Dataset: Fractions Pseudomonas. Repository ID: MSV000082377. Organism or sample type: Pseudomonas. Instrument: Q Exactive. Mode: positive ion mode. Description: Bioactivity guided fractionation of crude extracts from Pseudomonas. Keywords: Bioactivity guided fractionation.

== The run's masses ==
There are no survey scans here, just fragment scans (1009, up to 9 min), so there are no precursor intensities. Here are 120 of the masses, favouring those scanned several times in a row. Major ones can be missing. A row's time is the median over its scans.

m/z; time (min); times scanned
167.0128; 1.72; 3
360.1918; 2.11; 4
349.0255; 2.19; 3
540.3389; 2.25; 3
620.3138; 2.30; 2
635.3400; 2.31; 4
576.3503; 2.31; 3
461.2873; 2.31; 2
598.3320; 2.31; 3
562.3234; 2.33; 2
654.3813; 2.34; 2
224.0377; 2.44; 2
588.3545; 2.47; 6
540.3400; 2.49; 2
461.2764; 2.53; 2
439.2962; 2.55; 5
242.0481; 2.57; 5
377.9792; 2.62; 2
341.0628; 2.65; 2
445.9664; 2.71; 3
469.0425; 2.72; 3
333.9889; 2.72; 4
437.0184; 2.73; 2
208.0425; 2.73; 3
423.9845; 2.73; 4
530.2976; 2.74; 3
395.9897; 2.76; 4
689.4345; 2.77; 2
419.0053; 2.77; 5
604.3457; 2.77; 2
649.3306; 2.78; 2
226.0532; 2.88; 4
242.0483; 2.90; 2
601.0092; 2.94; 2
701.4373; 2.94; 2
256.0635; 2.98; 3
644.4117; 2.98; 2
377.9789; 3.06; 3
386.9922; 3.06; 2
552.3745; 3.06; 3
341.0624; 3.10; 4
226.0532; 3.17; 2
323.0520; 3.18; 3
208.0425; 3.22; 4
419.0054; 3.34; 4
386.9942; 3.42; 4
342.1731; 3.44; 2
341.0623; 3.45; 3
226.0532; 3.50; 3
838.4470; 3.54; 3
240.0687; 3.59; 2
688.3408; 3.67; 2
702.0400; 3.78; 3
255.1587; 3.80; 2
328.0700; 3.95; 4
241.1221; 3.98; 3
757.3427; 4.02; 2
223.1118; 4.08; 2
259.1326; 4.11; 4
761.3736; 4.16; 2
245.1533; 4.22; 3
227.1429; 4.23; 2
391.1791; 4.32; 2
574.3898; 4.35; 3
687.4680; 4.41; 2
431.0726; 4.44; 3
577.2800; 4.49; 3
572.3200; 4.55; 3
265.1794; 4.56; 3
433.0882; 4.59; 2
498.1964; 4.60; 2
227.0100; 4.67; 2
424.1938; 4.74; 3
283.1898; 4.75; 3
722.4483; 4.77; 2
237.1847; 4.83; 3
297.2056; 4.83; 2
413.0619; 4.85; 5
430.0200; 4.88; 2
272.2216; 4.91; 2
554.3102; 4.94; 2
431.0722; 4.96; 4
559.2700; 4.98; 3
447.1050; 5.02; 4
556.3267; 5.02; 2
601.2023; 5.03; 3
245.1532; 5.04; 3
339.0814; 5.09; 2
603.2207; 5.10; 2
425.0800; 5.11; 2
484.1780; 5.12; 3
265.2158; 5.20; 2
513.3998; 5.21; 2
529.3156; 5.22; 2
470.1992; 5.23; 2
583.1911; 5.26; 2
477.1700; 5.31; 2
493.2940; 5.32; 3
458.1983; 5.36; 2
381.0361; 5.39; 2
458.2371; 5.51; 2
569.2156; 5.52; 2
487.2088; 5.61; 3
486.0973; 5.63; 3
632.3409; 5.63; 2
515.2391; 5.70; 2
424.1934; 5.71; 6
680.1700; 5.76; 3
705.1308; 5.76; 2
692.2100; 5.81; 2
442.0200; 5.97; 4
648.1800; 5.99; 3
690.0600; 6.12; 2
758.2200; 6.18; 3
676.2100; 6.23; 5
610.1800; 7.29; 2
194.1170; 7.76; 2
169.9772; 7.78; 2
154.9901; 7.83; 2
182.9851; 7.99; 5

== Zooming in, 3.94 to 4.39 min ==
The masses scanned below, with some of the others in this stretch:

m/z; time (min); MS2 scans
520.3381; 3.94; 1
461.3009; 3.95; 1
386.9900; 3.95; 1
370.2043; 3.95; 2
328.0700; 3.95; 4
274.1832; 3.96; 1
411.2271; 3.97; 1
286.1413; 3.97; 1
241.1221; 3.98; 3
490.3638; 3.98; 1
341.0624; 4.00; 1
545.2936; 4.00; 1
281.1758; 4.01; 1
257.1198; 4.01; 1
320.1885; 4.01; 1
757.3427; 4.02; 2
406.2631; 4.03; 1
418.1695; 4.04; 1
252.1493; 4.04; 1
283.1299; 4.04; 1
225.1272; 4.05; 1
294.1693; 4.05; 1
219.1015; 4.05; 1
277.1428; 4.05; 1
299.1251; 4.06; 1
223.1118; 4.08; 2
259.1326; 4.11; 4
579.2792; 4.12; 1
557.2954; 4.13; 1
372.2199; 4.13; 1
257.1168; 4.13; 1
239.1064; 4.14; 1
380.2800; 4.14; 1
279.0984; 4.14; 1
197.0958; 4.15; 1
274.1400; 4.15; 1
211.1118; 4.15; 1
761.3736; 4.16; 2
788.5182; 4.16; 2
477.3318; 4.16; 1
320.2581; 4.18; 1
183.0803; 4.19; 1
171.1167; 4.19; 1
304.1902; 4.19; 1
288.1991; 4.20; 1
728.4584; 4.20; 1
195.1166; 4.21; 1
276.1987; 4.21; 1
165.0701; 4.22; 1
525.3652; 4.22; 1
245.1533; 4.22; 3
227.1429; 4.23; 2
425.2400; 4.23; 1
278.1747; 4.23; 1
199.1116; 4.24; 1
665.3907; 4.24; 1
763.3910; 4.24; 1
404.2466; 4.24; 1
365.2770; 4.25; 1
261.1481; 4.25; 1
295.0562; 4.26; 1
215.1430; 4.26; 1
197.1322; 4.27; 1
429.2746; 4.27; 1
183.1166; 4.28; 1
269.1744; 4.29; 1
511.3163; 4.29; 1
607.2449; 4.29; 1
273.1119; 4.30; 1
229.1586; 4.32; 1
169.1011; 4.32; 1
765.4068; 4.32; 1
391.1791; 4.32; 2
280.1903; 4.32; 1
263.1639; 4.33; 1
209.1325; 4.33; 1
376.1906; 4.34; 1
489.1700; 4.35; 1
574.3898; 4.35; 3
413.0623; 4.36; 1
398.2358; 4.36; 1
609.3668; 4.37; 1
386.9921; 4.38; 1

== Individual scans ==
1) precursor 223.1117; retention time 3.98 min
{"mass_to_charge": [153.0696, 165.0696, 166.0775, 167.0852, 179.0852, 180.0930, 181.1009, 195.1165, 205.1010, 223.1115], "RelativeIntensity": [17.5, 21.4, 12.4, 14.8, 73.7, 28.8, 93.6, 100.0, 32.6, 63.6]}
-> Composition C16H15O+; not identified further. (p = 1.00).
Annotated peaks: 153.0696 C12H9+; 165.0696 C13H9+; 166.0775 C13H10+•; 167.0852 C13H11+; 179.0852 C14H11+; 180.0930 C14H12+•; 181.1009 C14H13+; 195.1165 C15H15+; 205.1010 C16H13+; 223.1115 C16H15O+ (precursor)

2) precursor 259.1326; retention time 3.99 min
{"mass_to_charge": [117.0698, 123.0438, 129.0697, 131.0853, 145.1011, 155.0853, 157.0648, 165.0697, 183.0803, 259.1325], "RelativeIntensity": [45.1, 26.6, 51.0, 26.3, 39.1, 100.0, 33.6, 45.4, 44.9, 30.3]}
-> Composition C16H19O3+; not identified further. (p = 1.00).
Annotated peaks: 117.0698 C9H9+; 123.0438 C7H7O2+; 129.0697 C10H9+; 131.0853 C10H11+; 145.1011 C11H13+; 155.0853 C12H11+; 157.0648 C11H9O+; 165.0697 C13H9+; 183.0803 C13H11O+; 259.1325 C16H19O3+ (precursor)

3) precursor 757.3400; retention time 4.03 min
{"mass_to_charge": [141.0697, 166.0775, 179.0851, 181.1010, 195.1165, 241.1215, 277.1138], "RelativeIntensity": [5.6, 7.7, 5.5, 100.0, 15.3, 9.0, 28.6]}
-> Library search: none. Formula candidates: C33H58O17P+ 0.45. Small ions: 141.0697 C11H9+.

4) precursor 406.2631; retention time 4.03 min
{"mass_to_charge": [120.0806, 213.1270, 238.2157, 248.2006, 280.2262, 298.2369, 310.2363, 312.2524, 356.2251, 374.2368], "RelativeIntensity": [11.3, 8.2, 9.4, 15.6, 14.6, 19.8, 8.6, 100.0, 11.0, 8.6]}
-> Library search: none. Formula candidates: C20H40NO5S+ 0.22. Small ions: 120.0806 C8H10N+.

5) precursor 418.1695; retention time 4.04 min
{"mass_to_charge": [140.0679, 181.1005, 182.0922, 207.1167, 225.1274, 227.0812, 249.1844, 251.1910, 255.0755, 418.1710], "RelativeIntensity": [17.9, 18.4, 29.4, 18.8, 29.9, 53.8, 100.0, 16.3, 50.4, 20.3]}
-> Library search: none. No confident formula.

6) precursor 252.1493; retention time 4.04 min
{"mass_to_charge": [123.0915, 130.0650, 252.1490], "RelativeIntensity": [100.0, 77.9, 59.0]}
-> C16H18N3+; most likely C16H17N3 as [M+H]+. No structure assigned. (p = 0.98). Likely class: Indoles and derivatives.
Annotated peaks: 123.0915 C7H11N2+; 130.0650 C9H8N+; 252.1490 C16H18N3+ (precursor)
Possible structures for C16H17N3 [M+H]+ (probability): N-(1H-indol-3-ylmethyl)-1-pyridin-2-ylethanamine, CC(NCc1c[nH]c2ccccc12)c1ccccn1: 11%; N-(1H-indol-3-ylmethyl)-2,6-dimethylpyridin-3-amine, Cc1ccc(NCc2c[nH]c3ccccc23)c(C)n1: 6%; other: 83%

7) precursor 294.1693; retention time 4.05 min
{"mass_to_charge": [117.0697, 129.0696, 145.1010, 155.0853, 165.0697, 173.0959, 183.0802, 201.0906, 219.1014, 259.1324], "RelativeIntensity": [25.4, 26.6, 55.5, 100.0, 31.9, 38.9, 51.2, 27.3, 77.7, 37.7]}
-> Composition C16H24NO4+; not identified further. (p = 0.99).
Annotated peaks: 117.0697 C9H9+; 129.0696 C10H9+; 145.1010 C11H13+; 155.0853 C12H11+; 165.0697 C13H9+; 173.0959 C12H13O+; 183.0802 C13H11O+; 201.0906 C13H13O2+; 219.1014 C13H15O3+; 259.1324 C16H19O3+

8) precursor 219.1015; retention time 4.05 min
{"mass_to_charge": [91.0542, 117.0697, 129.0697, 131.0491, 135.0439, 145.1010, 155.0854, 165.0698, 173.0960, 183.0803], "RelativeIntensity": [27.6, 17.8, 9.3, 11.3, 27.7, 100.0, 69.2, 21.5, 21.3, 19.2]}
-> Composition C13H15O3+; not identified further. (p = 1.00).
Annotated peaks: 91.0542 C7H7+; 117.0697 C9H9+; 129.0697 C10H9+; 131.0491 C9H7O+; 135.0439 C8H7O2+; 145.1010 C11H13+; 155.0854 C12H11+; 165.0698 C13H9+; 173.0960 C12H13O+; 183.0803 C13H11O+

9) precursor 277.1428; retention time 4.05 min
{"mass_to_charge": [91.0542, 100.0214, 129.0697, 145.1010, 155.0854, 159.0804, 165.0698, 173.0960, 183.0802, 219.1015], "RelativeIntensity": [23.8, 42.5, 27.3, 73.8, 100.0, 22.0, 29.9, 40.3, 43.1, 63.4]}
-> Composition C16H21O4+; not identified further. (p = 0.99).
Annotated peaks: 91.0542 C7H7+; 129.0697 C10H9+; 145.1010 C11H13+; 155.0854 C12H11+; 159.0804 C11H11O+; 165.0698 C13H9+; 173.0960 C12H13O+; 183.0802 C13H11O+; 219.1015 C13H15O3+

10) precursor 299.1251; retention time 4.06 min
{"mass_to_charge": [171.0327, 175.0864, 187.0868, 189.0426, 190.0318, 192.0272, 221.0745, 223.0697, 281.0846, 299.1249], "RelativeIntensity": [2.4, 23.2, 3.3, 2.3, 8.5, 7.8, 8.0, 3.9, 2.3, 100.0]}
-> Composition C16H20NaO4+; not identified further. Another ion of the same compound would help confirm this.

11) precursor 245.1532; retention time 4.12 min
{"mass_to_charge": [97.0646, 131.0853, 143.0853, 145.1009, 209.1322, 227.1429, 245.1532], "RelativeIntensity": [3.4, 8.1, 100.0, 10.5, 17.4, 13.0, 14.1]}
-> Composition C16H21O2+; not identified further. (p = 1.00).
Annotated peaks: 131.0853 C10H11+; 143.0853 C11H11+; 145.1009 C11H13+; 209.1322 C16H17+; 227.1429 C16H19O+; 245.1532 C16H21O2+ (precursor)

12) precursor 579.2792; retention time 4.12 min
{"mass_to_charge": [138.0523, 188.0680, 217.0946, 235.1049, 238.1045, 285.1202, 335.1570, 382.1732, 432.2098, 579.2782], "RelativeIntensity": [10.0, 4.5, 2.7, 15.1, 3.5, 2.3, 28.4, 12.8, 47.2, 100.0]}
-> C29H40N4NaO7+; most likely C29H40N4O7 as [M+Na]+. No structure assigned. Another ion of the same compound would help confirm this. (p = 0.92).
Annotated peaks: 138.0523 C5H9NNaO2+; 188.0680 C9H11NNaO2+; 217.0946 C10H14N2NaO2+; 235.1049 C10H16N2NaO3+; 238.1045 C10H17NNaO4+; 382.1732 C19H25N3NaO4+; 432.2098 C20H31N3NaO6+; 579.2782 C29H40N4NaO7+ (precursor)

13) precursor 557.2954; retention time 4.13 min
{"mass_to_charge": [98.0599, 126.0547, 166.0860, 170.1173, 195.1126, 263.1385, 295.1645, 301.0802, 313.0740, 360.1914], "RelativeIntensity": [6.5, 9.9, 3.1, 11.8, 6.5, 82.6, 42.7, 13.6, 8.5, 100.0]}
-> Elutes with scan 12, and the two masses fit one molecule, C29H40N4O7, as [M+Na]+ there and [M+H]+ here. So this ion is probably C29H41N4O7+.
Annotated peaks: 98.0599 C5H8NO+; 126.0547 C6H8NO2+; 170.1173 C9H16NO2+; 195.1126 C10H15N2O2+; 263.1385 C14H19N2O3+; 295.1645 C15H23N2O4+; 301.0802 C15H13N2O5+; 360.1914 C19H26N3O4+

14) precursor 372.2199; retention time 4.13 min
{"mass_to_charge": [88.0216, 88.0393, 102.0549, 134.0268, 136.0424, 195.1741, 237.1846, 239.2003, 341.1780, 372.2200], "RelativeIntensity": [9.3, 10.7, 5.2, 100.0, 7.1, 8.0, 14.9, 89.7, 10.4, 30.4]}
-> Ion formula probably C19H34NO4S+. (p = 0.68).
Annotated peaks: 88.0216 C3H6NS+; 88.0393 C3H6NO2+; 102.0549 C4H8NO2+; 134.0268 C4H8NO2S+; 136.0424 C4H10NO2S+; 195.1741 C13H23O+; 237.1846 C15H25O2+; 239.2003 C15H27O2+; 341.1780 C18H29O4S+; 372.2200 C19H34NO4S+ (precursor)

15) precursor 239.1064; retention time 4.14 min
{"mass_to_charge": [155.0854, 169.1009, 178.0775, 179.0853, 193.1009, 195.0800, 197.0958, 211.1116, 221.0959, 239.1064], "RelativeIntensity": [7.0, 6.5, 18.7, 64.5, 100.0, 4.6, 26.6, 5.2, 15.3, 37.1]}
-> Composition C16H15O2+; not identified further. (p = 0.99).
Annotated peaks: 155.0854 C12H11+; 169.1009 C13H13+; 178.0775 C14H10+•; 179.0853 C14H11+; 193.1009 C15H13+; 195.0800 C14H11O+; 197.0958 C14H13O+; 211.1116 C15H15O+; 221.0959 C16H13O+; 239.1064 C16H15O2+ (precursor)

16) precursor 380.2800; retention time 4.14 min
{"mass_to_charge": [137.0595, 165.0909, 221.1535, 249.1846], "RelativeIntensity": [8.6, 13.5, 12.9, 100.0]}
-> Composition C22H38NO4+; not identified further. (p = 0.96).
Annotated peaks: 137.0595 C8H9O2+; 165.0909 C10H13O2+; 221.1535 C14H21O2+; 249.1846 C16H25O2+

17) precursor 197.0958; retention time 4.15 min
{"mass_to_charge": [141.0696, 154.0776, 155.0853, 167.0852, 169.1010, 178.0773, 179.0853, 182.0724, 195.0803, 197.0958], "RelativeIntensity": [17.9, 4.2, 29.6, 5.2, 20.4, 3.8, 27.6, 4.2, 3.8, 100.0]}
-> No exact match. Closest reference: 8-hydroxy-3-(4-oxopentyl)-3,4-dihydroisochromen-1-one, CC(=O)CCCC1Cc2cccc(O)c2C(=O)O1 ([M+H-2H2O]+ 213.0910), shifted by -15.9949 (-O). 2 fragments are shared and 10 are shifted. Ion formula C14H13O+. The link is tentative.
Annotated peaks: 141.0696 C11H9+; 154.0776 C12H10+•; 155.0853 C12H11+; 167.0852 C13H11+; 169.1010 C13H13+; 179.0853 C14H11+; 182.0724 C13H10O+•; 197.0958 C14H13O+ (precursor)

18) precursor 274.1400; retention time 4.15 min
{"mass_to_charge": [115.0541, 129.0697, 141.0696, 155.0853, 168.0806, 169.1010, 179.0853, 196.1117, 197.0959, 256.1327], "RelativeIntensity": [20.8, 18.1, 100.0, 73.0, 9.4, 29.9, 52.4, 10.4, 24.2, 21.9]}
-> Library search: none. No confident formula.

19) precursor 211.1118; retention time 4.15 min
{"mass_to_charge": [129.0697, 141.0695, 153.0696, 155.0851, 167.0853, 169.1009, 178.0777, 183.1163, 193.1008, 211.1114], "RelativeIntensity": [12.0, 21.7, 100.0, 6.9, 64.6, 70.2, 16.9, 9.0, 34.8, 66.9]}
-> Composition C15H15O+; not identified further. (p = 1.00).
Annotated peaks: 129.0697 C10H9+; 141.0695 C11H9+; 153.0696 C12H9+; 155.0851 C12H11+; 167.0853 C13H11+; 169.1009 C13H13+; 178.0777 C14H10+•; 183.1163 C14H15+; 193.1008 C15H13+; 211.1114 C15H15O+ (precursor)

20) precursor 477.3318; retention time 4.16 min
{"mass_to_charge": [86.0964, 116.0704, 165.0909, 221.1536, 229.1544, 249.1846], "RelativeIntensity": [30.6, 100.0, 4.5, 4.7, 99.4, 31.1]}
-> Ion formula probably C27H45N2O5+. (p = 0.68).
Annotated peaks: 86.0964 C5H12N+; 116.0704 C5H10NO2+; 165.0909 C10H13O2+; 221.1536 C14H21O2+; 229.1544 C11H21N2O3+; 249.1846 C16H25O2+

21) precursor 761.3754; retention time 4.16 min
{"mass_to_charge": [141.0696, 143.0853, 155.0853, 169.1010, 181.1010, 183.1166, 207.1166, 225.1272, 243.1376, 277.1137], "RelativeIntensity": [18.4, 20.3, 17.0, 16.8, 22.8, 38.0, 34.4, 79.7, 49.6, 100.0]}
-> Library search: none. No confident formula. Small ions: 169.1010 C13H13+, 155.0853 C12H11+, 143.0853 C11H11+, 141.0696 C11H9+.

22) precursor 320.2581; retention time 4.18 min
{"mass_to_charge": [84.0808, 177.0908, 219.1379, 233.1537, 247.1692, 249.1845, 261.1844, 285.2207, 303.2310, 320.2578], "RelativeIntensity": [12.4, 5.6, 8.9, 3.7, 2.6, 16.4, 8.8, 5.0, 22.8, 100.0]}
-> C20H34NO2+; most likely C20H33NO2 as [M+H]+. No structure assigned. (p = 0.83).
Annotated peaks: 84.0808 C5H10N+; 177.0908 C11H13O2+; 219.1379 C14H19O2+; 233.1537 C15H21O2+; 247.1692 C16H23O2+; 249.1845 C16H25O2+; 261.1844 C17H25O2+; 285.2207 C20H29O+; 303.2310 C20H31O2+; 320.2578 C20H34NO2+ (precursor)

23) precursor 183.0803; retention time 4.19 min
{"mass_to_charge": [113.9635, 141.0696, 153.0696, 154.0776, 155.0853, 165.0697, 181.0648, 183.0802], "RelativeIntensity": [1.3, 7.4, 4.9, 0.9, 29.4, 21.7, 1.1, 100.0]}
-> Composition C13H11O+; not identified further. (p = 1.00).
Annotated peaks: 141.0696 C11H9+; 153.0696 C12H9+; 155.0853 C12H11+; 165.0697 C13H9+; 183.0802 C13H11O+ (precursor)

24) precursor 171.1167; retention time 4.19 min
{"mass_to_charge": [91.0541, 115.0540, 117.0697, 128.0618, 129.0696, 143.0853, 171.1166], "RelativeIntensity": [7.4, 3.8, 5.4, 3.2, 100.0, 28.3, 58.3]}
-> Composition C13H15+; not identified further. (p = 0.99).
Annotated peaks: 91.0541 C7H7+; 117.0697 C9H9+; 129.0696 C10H9+; 143.0853 C11H11+; 171.1166 C13H15+ (precursor)

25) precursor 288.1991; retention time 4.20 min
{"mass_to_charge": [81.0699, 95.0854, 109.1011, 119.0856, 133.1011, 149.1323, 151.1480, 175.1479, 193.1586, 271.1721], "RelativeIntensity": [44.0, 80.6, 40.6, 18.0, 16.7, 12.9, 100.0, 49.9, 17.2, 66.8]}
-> C15H30NO2S+ fits the precursor's mass; [M+H]+ of C15H29NO2S. Structure not assigned.
Annotated peaks: 81.0699 C6H9+; 95.0854 C7H11+; 109.1011 C8H13+; 119.0856 C9H11+; 133.1011 C10H13+; 149.1323 C11H17+; 151.1480 C11H19+; 175.1479 C13H19+; 193.1586 C13H21O+; 271.1721 C15H27O2S+

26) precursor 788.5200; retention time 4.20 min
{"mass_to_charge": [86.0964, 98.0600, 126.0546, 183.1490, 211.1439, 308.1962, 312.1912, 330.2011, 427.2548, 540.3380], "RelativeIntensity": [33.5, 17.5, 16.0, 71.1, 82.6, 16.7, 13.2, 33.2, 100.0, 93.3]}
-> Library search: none. No confident formula. Small ions: 98.0600 C5H8NO+, 86.0964 C5H12N+.

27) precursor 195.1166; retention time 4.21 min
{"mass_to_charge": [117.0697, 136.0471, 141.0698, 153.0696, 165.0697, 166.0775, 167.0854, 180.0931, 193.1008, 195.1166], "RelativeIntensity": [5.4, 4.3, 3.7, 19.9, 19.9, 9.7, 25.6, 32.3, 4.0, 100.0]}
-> Composition C15H15+; not identified further. (p = 1.00).
Annotated peaks: 117.0697 C9H9+; 141.0698 C11H9+; 153.0696 C12H9+; 165.0697 C13H9+; 166.0775 C13H10+•; 167.0854 C13H11+; 180.0931 C14H12+•; 195.1166 C15H15+ (precursor)

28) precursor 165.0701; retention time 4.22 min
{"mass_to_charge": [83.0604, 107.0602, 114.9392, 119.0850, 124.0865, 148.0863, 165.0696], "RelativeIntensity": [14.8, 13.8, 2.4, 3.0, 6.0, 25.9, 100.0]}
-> Composition C13H9+; not identified further. May be an in-source fragment.

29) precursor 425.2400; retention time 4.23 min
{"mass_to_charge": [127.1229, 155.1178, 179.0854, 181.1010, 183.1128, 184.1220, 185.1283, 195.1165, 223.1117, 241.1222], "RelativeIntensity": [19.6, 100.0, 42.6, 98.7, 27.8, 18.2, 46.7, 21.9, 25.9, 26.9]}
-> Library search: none. No confident formula. Small ions: 155.1178 C8H15N2O+, 127.1229 C7H15N2+.

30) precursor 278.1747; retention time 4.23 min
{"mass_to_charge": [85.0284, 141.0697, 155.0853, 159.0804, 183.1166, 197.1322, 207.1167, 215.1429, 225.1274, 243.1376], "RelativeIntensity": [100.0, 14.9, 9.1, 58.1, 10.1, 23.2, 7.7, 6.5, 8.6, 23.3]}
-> Composition C16H24NO3+; not identified further. (p = 1.00).
Annotated peaks: 85.0284 C4H5O2+; 141.0697 C11H9+; 159.0804 C11H11O+; 183.1166 C14H15+; 197.1322 C15H17+; 207.1167 C16H15+; 215.1429 C15H19O+; 225.1274 C16H17O+; 243.1376 C16H19O2+

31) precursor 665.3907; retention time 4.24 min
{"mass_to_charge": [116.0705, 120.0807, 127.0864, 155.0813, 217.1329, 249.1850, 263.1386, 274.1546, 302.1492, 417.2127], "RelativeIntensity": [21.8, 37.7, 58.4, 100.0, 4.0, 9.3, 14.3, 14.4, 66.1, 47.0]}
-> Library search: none. No confident formula. Small ions: 120.0807 C8H10N+, 116.0705 C5H10NO2+.

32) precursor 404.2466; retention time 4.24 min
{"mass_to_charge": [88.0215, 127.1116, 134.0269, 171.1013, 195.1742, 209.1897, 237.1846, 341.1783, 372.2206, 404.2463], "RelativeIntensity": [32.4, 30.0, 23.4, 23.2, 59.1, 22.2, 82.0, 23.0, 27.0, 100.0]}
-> Ion formula probably C20H38NO5S+. (p = 0.57).
Annotated peaks: 88.0215 C3H6NS+; 127.1116 C8H15O+; 134.0269 C4H8NO2S+; 171.1013 C9H15O3+; 195.1742 C13H23O+; 209.1897 C14H25O+; 237.1846 C15H25O2+; 341.1783 C18H29O4S+; 372.2206 C19H34NO4S+; 404.2463 C20H38NO5S+ (precursor)

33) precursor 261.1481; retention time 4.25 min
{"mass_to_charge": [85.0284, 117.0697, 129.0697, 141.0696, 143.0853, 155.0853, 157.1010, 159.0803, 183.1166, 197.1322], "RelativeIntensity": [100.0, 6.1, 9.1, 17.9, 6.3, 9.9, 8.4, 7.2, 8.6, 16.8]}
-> Composition C16H21O3+; not identified further. (p = 1.00).
Annotated peaks: 85.0284 C4H5O2+; 117.0697 C9H9+; 129.0697 C10H9+; 141.0696 C11H9+; 143.0853 C11H11+; 155.0853 C12H11+; 157.1010 C12H13+; 159.0803 C11H11O+; 183.1166 C14H15+; 197.1322 C15H17+

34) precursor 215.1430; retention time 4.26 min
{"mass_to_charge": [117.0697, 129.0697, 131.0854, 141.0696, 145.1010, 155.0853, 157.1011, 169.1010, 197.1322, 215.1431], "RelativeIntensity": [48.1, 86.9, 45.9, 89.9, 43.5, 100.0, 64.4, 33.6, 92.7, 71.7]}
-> Composition C15H19O+; not identified further. (p = 1.00).
Annotated peaks: 117.0697 C9H9+; 129.0697 C10H9+; 131.0854 C10H11+; 141.0696 C11H9+; 145.1010 C11H13+; 155.0853 C12H11+; 157.1011 C12H13+; 169.1010 C13H13+; 197.1322 C15H17+; 215.1431 C15H19O+ (precursor)

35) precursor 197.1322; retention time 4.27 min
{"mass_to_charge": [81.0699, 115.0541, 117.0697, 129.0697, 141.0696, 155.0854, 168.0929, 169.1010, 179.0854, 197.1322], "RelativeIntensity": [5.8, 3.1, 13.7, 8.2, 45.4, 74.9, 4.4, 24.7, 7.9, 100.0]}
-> Composition C15H17+; not identified further. (p = 1.00).
Annotated peaks: 81.0699 C6H9+; 115.0541 C9H7+; 117.0697 C9H9+; 129.0697 C10H9+; 141.0696 C11H9+; 155.0854 C12H11+; 169.1010 C13H13+; 197.1322 C15H17+ (precursor)

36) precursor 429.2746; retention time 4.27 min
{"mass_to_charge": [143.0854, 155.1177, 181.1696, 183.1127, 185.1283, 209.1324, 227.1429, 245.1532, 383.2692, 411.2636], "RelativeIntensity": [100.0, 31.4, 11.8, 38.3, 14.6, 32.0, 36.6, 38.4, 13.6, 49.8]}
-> Composition C25H37N2O4+; not identified further. (p = 0.98).
Annotated peaks: 143.0854 C11H11+; 155.1177 C8H15N2O+; 181.1696 C11H21N2+; 183.1127 C9H15N2O2+; 185.1283 C9H17N2O2+; 209.1324 C16H17+; 227.1429 C16H19O+; 245.1532 C16H21O2+; 383.2692 C24H35N2O2+; 411.2636 C25H35N2O3+

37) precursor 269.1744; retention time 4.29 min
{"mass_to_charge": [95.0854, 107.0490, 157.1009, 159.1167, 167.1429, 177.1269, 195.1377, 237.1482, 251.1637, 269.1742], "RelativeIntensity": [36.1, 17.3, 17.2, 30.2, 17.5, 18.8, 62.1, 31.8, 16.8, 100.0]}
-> Composition C15H25O4+; not identified further. (p = 1.00).
Annotated peaks: 95.0854 C7H11+; 107.0490 C7H7O+; 157.1009 C12H13+; 159.1167 C12H15+; 167.1429 C11H19O+; 177.1269 C12H17O+; 195.1377 C12H19O2+; 237.1482 C14H21O3+; 251.1637 C15H23O3+; 269.1742 C15H25O4+ (precursor)

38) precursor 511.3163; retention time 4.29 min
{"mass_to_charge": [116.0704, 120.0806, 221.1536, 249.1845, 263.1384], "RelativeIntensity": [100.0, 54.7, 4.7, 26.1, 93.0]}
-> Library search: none. Formula candidates: C30H43N2O5+ 0.61. Assuming C30H43N2O5+: peaks explained: 263.1384 C14H19N2O3+, 249.1845 C16H25O2+, 221.1536 C14H21O2+, 120.0806 C8H10N+, 116.0704 C5H10NO2+.

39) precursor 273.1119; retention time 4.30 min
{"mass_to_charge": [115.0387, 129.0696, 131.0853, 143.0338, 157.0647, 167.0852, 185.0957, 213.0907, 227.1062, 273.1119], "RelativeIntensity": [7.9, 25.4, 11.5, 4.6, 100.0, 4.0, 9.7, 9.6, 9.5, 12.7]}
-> Composition C16H17O4+; not identified further. (p = 1.00).
Annotated peaks: 115.0387 C5H7O3+; 129.0696 C10H9+; 131.0853 C10H11+; 143.0338 C6H7O4+; 157.0647 C11H9O+; 167.0852 C13H11+; 185.0957 C13H13O+; 213.0907 C14H13O2+; 227.1062 C15H15O2+; 273.1119 C16H17O4+ (precursor)

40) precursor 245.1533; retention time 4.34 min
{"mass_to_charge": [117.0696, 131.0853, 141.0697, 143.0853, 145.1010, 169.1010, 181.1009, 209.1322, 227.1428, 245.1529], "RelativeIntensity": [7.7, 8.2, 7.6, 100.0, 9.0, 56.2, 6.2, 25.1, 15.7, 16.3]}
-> Composition C16H21O2+; not identified further. (p = 1.00).
Annotated peaks: 117.0696 C9H9+; 131.0853 C10H11+; 141.0697 C11H9+; 143.0853 C11H11+; 145.1010 C11H13+; 169.1010 C13H13+; 181.1009 C14H13+; 209.1322 C16H17+; 227.1428 C16H19O+; 245.1529 C16H21O2+ (precursor)

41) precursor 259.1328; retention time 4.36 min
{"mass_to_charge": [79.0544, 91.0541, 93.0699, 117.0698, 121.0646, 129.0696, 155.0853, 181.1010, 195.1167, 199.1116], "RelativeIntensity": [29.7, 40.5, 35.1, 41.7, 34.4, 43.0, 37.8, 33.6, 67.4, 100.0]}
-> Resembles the [M+H-H2O]+ spectrum of 10,12-dihydroxy-9-methyl-4,13-dimethylene-6-oxatricyclo[7.4.0.0<3,7>]tridecan- 5-one (C=C1C(=O)OC2CC3(C)C(O)CC(O)C(=C)C3CC12, m/z 247.1329); the precursor differs by +C. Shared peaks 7, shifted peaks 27. Ion formula C16H19O3+. The link is tentative.
Annotated peaks: 79.0544 C6H7+; 91.0541 C7H7+; 93.0699 C7H9+; 117.0698 C9H9+; 121.0646 C8H9O+; 129.0696 C10H9+; 155.0853 C12H11+; 181.1010 C14H13+; 195.1167 C15H15+; 199.1116 C14H15O+

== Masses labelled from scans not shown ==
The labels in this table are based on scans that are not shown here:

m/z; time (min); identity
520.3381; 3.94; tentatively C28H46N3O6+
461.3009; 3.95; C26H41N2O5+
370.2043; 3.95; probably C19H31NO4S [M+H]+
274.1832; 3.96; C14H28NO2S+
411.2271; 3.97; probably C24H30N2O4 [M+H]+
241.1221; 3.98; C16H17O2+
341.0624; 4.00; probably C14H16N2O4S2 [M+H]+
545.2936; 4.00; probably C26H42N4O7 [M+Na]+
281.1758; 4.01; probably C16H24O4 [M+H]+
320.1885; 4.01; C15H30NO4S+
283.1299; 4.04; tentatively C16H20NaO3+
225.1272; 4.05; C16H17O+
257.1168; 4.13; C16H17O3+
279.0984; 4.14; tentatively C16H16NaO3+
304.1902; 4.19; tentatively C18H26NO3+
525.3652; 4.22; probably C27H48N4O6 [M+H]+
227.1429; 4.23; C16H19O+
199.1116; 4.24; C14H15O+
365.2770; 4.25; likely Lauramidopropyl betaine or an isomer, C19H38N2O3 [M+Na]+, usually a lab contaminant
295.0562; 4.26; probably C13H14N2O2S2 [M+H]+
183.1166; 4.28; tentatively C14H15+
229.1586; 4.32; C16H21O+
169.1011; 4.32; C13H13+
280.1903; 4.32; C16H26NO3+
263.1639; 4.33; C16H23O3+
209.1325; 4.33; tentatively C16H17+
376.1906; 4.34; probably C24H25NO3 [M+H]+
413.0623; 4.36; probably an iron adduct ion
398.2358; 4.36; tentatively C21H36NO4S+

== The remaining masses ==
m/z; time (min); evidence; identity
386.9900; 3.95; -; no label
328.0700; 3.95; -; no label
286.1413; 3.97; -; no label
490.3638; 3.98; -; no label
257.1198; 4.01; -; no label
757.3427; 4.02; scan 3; no label
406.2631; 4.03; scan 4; no label
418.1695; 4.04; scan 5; no label
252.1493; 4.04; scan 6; probably C16H17N3 [M+H]+
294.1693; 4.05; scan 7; C16H24NO4+
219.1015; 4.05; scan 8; C13H15O3+
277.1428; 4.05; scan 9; C16H21O4+
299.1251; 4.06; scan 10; probably C16H20NaO4+
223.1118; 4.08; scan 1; C16H15O+
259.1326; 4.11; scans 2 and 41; C16H19O3+
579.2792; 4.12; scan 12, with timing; probably [M+Na]+ of the molecule that gives 557.2954 (C29H40N4O7)
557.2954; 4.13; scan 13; probably C29H40N4O7 [M+H]+
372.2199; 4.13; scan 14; tentatively C19H34NO4S+
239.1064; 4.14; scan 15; C16H15O2+
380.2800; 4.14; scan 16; C22H38NO4+
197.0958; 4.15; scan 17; C14H13O+
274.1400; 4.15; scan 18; no label
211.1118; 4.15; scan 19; C15H15O+
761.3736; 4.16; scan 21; no label
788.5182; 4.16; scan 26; no label
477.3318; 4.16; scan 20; tentatively C27H45N2O5+
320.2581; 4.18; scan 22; probably C20H33NO2 [M+H]+
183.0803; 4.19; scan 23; C13H11O+
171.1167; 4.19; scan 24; C13H15+
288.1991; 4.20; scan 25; probably C15H29NO2S [M+H]+
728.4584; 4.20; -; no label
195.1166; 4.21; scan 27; C15H15+
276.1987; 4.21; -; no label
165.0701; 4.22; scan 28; probably C13H9+
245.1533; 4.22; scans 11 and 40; C16H21O2+
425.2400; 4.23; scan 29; no label
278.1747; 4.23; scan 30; C16H24NO3+
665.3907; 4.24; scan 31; no label
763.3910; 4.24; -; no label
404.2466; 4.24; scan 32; tentatively C20H38NO5S+
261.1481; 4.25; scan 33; C16H21O3+
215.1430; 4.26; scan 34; C15H19O+
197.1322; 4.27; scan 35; C15H17+
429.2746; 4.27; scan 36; C25H37N2O4+
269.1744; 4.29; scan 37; C15H25O4+
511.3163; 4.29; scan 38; no label
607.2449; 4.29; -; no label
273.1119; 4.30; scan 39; C16H17O4+
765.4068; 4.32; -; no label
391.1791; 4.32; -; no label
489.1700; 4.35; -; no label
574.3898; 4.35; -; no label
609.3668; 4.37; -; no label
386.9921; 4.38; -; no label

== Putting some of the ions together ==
- At 4.13 min, 2 masses probably come from one molecule, C29H40N4O7: 557.2954 [M+H]+ and 579.2792 [M+Na]+.